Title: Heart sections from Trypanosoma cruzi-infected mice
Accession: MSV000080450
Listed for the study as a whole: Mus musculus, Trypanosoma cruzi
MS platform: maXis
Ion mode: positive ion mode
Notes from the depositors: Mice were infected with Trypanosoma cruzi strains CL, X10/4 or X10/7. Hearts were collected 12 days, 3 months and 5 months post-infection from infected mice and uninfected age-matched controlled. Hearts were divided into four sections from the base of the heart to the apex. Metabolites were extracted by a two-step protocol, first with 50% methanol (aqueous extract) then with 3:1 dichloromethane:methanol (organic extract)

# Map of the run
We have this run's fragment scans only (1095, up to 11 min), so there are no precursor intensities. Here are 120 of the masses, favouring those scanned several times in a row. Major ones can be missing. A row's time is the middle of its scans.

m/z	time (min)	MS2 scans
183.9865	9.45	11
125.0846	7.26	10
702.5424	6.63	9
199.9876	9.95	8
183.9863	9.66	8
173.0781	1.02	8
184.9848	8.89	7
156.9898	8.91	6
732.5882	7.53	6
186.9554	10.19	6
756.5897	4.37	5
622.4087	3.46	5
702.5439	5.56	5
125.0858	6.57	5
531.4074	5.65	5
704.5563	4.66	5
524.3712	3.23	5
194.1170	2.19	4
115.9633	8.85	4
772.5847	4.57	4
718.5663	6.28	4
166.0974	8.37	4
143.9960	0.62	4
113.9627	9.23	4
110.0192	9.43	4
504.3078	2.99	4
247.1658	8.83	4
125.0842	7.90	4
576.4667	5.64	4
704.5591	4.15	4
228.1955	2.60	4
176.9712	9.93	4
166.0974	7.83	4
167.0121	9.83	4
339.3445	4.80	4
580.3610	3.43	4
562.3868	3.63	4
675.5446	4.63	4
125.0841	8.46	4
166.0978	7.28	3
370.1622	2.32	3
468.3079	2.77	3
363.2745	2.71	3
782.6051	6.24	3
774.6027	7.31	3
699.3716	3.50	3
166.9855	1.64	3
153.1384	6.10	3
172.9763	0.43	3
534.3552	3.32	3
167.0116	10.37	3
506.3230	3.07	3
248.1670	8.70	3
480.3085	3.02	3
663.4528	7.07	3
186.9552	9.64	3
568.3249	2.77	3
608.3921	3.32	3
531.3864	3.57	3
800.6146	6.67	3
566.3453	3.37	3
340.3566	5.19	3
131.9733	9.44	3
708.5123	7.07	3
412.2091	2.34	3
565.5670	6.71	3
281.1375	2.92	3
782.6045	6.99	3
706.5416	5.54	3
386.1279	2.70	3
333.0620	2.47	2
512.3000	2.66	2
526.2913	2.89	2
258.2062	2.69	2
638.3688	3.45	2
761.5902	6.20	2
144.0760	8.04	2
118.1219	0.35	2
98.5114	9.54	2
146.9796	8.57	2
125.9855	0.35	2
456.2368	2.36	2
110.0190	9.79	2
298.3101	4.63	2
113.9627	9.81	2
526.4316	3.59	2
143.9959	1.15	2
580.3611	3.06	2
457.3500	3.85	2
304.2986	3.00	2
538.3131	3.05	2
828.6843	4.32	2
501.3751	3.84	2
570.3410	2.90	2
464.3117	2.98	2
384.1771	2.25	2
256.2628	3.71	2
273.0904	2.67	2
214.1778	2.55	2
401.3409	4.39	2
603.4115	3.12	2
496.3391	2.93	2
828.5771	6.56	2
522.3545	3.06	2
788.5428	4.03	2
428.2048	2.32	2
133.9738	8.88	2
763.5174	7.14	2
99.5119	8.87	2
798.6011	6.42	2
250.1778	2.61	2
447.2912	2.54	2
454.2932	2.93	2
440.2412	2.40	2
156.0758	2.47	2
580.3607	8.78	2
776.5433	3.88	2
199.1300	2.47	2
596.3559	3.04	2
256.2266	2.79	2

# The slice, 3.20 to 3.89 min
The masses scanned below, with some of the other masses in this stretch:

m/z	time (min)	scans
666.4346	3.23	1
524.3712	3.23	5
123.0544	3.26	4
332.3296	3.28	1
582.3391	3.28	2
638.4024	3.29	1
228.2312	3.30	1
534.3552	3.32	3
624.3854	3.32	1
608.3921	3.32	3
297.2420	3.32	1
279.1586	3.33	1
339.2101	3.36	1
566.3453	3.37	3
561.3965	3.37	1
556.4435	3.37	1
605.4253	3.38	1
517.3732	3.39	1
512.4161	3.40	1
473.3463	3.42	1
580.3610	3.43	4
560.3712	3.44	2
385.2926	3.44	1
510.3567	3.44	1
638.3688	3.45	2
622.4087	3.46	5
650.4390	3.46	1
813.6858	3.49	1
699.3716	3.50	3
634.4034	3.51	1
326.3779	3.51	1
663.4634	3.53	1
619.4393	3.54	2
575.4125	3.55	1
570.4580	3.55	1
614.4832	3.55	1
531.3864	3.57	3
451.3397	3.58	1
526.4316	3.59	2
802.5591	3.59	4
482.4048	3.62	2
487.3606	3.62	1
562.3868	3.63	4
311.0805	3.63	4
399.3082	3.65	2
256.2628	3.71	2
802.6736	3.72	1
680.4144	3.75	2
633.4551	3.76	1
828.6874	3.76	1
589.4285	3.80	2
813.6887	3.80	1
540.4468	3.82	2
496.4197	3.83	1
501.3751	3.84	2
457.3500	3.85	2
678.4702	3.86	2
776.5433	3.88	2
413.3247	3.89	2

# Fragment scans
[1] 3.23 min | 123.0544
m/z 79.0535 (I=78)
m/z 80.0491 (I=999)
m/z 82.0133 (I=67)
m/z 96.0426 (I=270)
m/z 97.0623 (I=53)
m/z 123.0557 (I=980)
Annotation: Neutral losses: HCN to 96.0426, HNCO to 80.0491. [M+H]+ of C6H6N2O; best candidate, uncertain: Nicotinamide, NC(=O)c1cccnc1.
Possible structures (probability): Nicotinamide, NC(=O)c1cccnc1 as [M+H]+, p=56%; Isonicotinamide, NC(=O)c1ccncc1 as [M+H]+, p=10%; pyridin-1-ium-1-carboxamide, NC(=O)[n+]1ccccc1 as [M]+, p=3%; other, p=31%

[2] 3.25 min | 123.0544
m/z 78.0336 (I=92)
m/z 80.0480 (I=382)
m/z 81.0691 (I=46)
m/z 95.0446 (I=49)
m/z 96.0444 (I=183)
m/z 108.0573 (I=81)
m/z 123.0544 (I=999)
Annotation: Neutral losses: HNCO to 80.0480. Likely Nicotinamide, NC(=O)c1cccnc1 (C6H6N2O, [M+H]+). Class: Pyridines and derivatives.
Possible structures for C6H6N2O [M+H]+ (probability): Nicotinamide, NC(=O)c1cccnc1, p=87%; other, p=13%

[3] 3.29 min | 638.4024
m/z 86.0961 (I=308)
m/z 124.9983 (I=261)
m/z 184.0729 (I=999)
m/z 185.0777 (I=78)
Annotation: A weak lead: PC 23:1;O2, C31H60NO10P, [M+H]+.

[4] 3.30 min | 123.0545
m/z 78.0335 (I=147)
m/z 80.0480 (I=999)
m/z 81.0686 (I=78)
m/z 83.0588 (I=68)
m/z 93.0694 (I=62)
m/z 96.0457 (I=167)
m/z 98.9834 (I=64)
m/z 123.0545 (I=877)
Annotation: Neutral losses: HNCO to 80.0480, CH3NO to 78.0335. Likely Nicotinamide, NC(=O)c1cccnc1 (C6H6N2O, [M+H]+).
Possible structures for C6H6N2O [M+H]+ (probability): Nicotinamide, NC(=O)c1cccnc1, p=88%; other, p=12%

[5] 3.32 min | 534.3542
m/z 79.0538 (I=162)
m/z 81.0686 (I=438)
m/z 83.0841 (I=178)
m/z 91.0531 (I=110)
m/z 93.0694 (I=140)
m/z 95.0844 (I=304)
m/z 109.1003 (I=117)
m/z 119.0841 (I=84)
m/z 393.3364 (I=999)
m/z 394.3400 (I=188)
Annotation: Level 3: LPE 22:2 | C27H52NO7P | [M+H]+.

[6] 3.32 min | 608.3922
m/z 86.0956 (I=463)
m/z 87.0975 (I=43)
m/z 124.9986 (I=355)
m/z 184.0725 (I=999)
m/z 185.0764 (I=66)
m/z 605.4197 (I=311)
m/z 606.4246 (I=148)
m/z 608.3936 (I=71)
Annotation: A weak lead: PC 22:1;O, C30H58NO9P, [M+H]+.

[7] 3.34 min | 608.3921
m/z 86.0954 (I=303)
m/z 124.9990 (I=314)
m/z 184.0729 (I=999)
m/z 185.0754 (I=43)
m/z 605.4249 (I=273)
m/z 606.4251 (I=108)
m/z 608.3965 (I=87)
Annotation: A weak lead: PC 22:1;O, C30H58NO9P, [M+H]+.

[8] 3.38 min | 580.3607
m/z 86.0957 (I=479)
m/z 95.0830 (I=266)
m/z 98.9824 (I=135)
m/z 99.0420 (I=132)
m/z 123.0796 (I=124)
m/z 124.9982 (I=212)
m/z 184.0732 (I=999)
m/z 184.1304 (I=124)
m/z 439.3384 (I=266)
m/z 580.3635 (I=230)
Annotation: Neutral losses: C2H8NO4P to 439.3384. Best ion formula, uncertain: C28H55NO9P+. Class: Glycerophospholipids.

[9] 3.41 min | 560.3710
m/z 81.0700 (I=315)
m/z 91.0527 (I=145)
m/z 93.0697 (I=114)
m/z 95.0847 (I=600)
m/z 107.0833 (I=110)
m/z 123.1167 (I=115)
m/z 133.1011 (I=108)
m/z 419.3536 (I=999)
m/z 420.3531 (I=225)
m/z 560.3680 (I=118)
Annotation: Ion formula C29H55NO7P+; adduct and structure open. Class: Glycerophospholipids.

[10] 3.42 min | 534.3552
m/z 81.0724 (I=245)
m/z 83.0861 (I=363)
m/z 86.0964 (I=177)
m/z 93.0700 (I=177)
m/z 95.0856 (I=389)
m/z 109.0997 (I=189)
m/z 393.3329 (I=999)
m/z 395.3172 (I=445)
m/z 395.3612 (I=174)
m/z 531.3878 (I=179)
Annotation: Best ion formula, uncertain: C27H53NO7P+.

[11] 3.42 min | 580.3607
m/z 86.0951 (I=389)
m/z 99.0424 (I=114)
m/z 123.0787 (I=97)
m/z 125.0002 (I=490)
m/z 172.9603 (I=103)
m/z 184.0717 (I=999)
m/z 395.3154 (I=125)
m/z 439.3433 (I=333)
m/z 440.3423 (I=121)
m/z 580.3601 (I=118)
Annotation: Best ion formula, uncertain: C28H55NO9P+.

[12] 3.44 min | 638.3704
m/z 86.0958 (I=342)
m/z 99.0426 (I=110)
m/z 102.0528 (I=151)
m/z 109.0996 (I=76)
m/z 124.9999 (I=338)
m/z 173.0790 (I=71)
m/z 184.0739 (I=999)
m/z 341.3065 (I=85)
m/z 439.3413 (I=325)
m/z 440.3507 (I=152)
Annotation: A weak lead: PS 24:1;O, C30H56NO11P, [M+H]+.

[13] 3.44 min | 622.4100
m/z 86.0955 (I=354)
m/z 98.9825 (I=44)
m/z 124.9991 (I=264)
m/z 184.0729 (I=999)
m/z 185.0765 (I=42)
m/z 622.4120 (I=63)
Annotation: C31H61NO9P+; most likely C31H61NO9P as [M]+. No structure assigned. Class: Glycerophospholipids.

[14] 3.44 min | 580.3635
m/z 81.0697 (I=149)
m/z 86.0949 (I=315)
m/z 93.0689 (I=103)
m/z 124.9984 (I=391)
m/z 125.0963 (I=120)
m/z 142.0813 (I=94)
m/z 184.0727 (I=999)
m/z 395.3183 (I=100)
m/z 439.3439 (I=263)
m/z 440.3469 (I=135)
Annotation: Neutral losses: C2H8NO4P to 439.3439. Best ion formula, uncertain: C28H55NO9P+.

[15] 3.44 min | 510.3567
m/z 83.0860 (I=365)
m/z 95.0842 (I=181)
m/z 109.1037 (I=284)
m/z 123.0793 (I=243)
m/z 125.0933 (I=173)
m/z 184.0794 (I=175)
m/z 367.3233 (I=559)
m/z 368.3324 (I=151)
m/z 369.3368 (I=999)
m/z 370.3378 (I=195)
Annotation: LPE 20:0, C25H52NO7P, [M+H]+; lysophosphatidylethanolamine by its class-specific fragments.

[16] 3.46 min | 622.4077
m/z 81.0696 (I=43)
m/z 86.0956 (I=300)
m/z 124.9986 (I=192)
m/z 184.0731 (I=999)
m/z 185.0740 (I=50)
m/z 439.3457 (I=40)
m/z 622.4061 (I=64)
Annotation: C31H61NO9P+; most likely C31H61NO9P as [M]+. No structure assigned. Class: Glycerophospholipids.

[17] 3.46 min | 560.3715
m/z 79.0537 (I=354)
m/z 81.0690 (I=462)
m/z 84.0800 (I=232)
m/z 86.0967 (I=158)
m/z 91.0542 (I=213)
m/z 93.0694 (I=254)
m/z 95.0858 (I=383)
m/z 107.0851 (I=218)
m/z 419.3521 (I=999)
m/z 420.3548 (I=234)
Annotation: Neutral losses: C2H8NO4P to 419.3521. Best ion formula, uncertain: C29H55NO7P+.

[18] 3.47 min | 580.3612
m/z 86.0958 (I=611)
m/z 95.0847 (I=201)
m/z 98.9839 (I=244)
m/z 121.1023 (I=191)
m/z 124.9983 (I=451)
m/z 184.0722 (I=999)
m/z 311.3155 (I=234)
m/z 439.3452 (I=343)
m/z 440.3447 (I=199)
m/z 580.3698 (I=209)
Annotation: Best ion formula, uncertain: C28H55NO9P+. Class: Glycerophospholipids.

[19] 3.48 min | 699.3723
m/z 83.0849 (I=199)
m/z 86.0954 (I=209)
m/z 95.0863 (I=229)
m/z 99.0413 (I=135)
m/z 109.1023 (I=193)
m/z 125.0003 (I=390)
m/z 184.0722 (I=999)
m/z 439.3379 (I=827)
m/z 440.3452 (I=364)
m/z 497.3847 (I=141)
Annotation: Small ions: 95.0863 C7H11+, 86.0954 C5H12N+, 83.0849 C6H11+.

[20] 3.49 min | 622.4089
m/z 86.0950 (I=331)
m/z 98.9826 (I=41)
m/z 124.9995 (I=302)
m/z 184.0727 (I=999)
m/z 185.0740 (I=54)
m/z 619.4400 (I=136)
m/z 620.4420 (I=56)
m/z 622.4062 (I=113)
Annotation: C31H61NO9P+; most likely C31H61NO9P as [M]+. No structure assigned. Class: Glycerophospholipids.

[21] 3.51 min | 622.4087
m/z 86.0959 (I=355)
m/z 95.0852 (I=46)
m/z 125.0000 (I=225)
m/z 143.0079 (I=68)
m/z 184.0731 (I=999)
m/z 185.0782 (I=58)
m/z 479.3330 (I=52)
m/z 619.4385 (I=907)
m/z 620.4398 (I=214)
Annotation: [M+H]+ of PC 23:1;O, C31H60NO9P.

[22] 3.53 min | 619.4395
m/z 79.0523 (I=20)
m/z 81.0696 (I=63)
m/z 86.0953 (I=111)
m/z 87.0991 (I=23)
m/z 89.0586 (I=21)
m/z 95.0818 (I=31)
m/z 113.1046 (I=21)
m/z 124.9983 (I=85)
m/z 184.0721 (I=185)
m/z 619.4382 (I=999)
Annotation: Small ions: 89.0586 C4H9O2+, 86.0953 C5H12N+, 81.0696 C6H9+.

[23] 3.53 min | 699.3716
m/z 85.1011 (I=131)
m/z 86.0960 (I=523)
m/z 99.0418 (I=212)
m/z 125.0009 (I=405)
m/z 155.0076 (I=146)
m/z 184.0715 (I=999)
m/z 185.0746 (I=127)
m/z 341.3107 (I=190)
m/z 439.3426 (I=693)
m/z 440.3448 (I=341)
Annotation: Small ions: 86.0960 C5H12N+, 85.1011 C6H13+. Ranked ion formulas (unconfirmed): C41H49F2N4O4+ 0.44; C38H50F3N4O5+ 0.37.

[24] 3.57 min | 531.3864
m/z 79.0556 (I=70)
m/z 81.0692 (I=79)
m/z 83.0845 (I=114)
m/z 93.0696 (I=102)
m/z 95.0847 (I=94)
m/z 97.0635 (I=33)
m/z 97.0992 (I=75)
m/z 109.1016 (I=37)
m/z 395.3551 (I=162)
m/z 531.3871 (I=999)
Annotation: Small ions: 109.1016 C8H13+, 97.0992 C7H13+, 93.0696 C7H9+, 83.0845 C6H11+.

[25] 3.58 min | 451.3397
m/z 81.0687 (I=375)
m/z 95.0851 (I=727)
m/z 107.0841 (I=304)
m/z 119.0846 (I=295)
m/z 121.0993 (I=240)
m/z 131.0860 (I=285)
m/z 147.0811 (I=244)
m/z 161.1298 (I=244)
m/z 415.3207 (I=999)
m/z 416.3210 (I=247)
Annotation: Best ion formula, uncertain: C27H47O5+.

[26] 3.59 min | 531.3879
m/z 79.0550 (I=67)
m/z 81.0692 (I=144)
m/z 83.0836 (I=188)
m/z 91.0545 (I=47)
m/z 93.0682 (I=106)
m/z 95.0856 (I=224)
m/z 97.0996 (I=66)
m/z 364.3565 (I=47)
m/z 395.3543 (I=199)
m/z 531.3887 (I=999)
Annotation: Small ions: 97.0996 C7H13+, 95.0856 C7H11+, 91.0545 C7H7+, 83.0836 C6H11+, 79.0550 C6H7+. Often a marker: 91.0545 (benzyl or tropylium); isomers are possible.

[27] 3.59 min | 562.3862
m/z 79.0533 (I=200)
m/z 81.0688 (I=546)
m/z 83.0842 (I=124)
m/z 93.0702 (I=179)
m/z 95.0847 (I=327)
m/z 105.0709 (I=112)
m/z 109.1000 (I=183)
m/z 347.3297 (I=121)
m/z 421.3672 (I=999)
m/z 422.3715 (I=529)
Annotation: Ion formula C29H57NO7P+; adduct and structure open.

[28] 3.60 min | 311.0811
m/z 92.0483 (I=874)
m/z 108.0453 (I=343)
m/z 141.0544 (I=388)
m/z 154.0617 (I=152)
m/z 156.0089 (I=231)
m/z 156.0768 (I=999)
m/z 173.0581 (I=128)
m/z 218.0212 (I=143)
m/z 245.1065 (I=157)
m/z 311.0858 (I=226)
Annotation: Tentative: Sulfadimethoxine (C12H14N4O4S, [M+H]+), COc1cc(NS(=O)(=O)c2ccc(N)cc2)nc(OC)n1, or a close isomer. Compound class: Benzenoids > Benzene and substituted derivatives.

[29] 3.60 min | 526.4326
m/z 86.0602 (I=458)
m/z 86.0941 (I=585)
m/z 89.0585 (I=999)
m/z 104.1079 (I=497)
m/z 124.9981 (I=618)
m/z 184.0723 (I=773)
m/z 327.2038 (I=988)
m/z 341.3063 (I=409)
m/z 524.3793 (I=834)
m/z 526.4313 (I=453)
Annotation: Small ions: 104.1079 C5H14NO+, 89.0585 C4H9O2+, 86.0602 C4H8NO+. Often a marker: 104.1079 (choline), 89.0585 (polyethylene glycol unit); isomers are possible.

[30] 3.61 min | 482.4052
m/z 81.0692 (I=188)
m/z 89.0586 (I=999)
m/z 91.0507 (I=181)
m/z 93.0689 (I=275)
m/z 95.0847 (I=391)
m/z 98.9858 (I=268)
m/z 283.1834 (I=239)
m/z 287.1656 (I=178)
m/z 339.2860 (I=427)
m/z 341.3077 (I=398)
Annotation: Small ions: 89.0586 C4H9O2+. Often a marker: 89.0586 (polyethylene glycol unit); isomers are possible.

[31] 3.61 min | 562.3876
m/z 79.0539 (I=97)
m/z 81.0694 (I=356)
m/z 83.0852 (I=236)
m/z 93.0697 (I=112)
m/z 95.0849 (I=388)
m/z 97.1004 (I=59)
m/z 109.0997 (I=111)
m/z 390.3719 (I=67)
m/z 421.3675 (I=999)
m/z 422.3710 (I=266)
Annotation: Level 3: LPE 24:2 | C29H56NO7P | [M+H]+.

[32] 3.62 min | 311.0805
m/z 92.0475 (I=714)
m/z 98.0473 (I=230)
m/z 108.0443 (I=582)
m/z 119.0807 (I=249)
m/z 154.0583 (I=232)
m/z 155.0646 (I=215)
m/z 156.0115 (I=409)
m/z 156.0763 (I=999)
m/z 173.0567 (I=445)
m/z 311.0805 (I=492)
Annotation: C12H14N4O4S, [M+H]+: Sulfadimethoxine or an isomer (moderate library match). COc1cc(NS(=O)(=O)c2ccc(N)cc2)nc(OC)n1

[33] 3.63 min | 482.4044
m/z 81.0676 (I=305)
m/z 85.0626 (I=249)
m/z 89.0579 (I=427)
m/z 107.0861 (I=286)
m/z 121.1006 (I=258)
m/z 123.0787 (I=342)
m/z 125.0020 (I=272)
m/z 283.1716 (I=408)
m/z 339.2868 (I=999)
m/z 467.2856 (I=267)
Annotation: Small ions: 121.1006 C9H13+, 107.0861 C8H11+, 89.0579 C4H9O2+. Often a marker: 89.0579 (polyethylene glycol unit); isomers are possible.

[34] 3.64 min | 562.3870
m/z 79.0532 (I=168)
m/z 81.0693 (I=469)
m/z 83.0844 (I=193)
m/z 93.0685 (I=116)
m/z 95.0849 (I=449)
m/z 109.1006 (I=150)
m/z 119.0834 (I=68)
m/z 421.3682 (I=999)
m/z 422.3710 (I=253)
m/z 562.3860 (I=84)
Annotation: LPE 24:2, C29H56NO7P, [M+H]+; lysophosphatidylethanolamine by its class-specific fragments.

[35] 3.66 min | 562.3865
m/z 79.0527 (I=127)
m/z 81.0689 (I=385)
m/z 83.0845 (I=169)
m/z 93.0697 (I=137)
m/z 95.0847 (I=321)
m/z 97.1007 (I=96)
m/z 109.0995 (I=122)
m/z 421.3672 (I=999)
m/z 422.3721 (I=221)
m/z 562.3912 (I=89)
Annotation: [M+H]+ of LPE 24:2, C29H56NO7P (rule-based lipid annotation). The chain is known only by its carbons and double bonds.

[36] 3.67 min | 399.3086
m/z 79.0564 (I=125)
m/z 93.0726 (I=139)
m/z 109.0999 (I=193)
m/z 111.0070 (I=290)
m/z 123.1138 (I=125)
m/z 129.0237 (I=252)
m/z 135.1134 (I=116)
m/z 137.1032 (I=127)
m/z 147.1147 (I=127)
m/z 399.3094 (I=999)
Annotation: No confident match or formula.

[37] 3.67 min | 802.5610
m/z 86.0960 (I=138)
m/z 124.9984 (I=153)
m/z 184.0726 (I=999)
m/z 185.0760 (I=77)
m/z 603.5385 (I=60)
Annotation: Best ion formula, uncertain: C43H81NO10P+.

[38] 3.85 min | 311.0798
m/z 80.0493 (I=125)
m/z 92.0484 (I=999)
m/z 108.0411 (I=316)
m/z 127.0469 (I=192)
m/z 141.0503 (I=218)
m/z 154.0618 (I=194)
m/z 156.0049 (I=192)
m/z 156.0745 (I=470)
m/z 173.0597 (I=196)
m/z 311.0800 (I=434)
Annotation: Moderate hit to Sulfadimethoxine, COc1cc(NS(=O)(=O)c2ccc(N)cc2)nc(OC)n1; C12H14N4O4S as [M+H]+. The formula is firmer than the structure. Belongs to Benzenoids > Benzene and substituted derivatives.

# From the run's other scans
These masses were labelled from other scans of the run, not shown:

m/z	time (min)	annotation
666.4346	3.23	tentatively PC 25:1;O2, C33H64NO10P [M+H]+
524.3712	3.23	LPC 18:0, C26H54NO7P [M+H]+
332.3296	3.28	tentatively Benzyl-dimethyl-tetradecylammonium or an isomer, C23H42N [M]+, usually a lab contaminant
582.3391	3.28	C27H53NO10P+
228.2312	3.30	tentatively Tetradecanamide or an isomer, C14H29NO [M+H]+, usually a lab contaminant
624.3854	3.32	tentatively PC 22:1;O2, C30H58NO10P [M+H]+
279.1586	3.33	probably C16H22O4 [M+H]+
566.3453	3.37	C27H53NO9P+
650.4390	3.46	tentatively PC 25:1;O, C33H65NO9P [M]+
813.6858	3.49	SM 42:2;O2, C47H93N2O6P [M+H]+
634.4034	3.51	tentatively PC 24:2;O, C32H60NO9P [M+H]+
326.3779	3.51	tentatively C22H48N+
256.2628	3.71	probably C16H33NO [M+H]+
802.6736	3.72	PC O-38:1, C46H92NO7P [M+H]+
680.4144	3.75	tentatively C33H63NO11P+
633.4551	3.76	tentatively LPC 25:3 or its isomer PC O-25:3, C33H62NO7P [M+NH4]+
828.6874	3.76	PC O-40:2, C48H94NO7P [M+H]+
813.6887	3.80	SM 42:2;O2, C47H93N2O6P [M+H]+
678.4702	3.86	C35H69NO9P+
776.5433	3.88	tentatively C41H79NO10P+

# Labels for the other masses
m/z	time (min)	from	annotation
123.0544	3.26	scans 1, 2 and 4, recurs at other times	likely Nicotinamide, C6H6N2O [M+H]+ (perhaps background, or a peak's tail)
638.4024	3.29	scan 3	tentatively PC 23:1;O2, C31H60NO10P [M+H]+
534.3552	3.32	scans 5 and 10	LPE 22:2, C27H52NO7P [M+H]+
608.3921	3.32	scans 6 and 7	tentatively PC 22:1;O, C30H58NO9P [M+H]+
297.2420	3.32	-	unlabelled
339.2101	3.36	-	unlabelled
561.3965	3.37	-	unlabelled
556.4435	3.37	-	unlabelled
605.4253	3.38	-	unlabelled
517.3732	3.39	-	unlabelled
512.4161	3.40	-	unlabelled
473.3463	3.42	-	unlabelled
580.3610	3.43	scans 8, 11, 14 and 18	tentatively C28H55NO9P+
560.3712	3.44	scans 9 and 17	C29H55NO7P+
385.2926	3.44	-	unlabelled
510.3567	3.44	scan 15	LPE 20:0, C25H52NO7P [M+H]+
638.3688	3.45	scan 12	tentatively PS 24:1;O, C30H56NO11P [M+H]+
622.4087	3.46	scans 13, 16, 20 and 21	PC 23:1;O, C31H60NO9P [M+H]+
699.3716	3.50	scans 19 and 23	unlabelled
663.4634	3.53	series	probably an ethoxylated polymer, one of a series 44.026 Da apart in neutral mass
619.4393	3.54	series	probably an ethoxylated polymer, one of a series 44.026 Da apart in neutral mass
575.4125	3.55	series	probably an ethoxylated polymer, one of a series 44.026 Da apart in neutral mass
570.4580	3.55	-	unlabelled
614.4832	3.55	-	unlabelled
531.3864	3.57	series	probably an ethoxylated polymer, one of a series 44.026 Da apart in neutral mass
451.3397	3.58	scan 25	tentatively C27H47O5+
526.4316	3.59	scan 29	unlabelled
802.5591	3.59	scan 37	tentatively C43H81NO10P+
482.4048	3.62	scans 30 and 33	unlabelled
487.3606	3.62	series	probably an ethoxylated polymer, one of a series 44.026 Da apart in neutral mass
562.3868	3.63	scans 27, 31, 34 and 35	LPE 24:2, C29H56NO7P [M+H]+
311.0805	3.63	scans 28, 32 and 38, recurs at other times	tentatively Sulfadimethoxine or an isomer, C12H14N4O4S [M+H]+, often an added standard (perhaps background, or a peak's tail)
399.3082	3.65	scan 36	unlabelled
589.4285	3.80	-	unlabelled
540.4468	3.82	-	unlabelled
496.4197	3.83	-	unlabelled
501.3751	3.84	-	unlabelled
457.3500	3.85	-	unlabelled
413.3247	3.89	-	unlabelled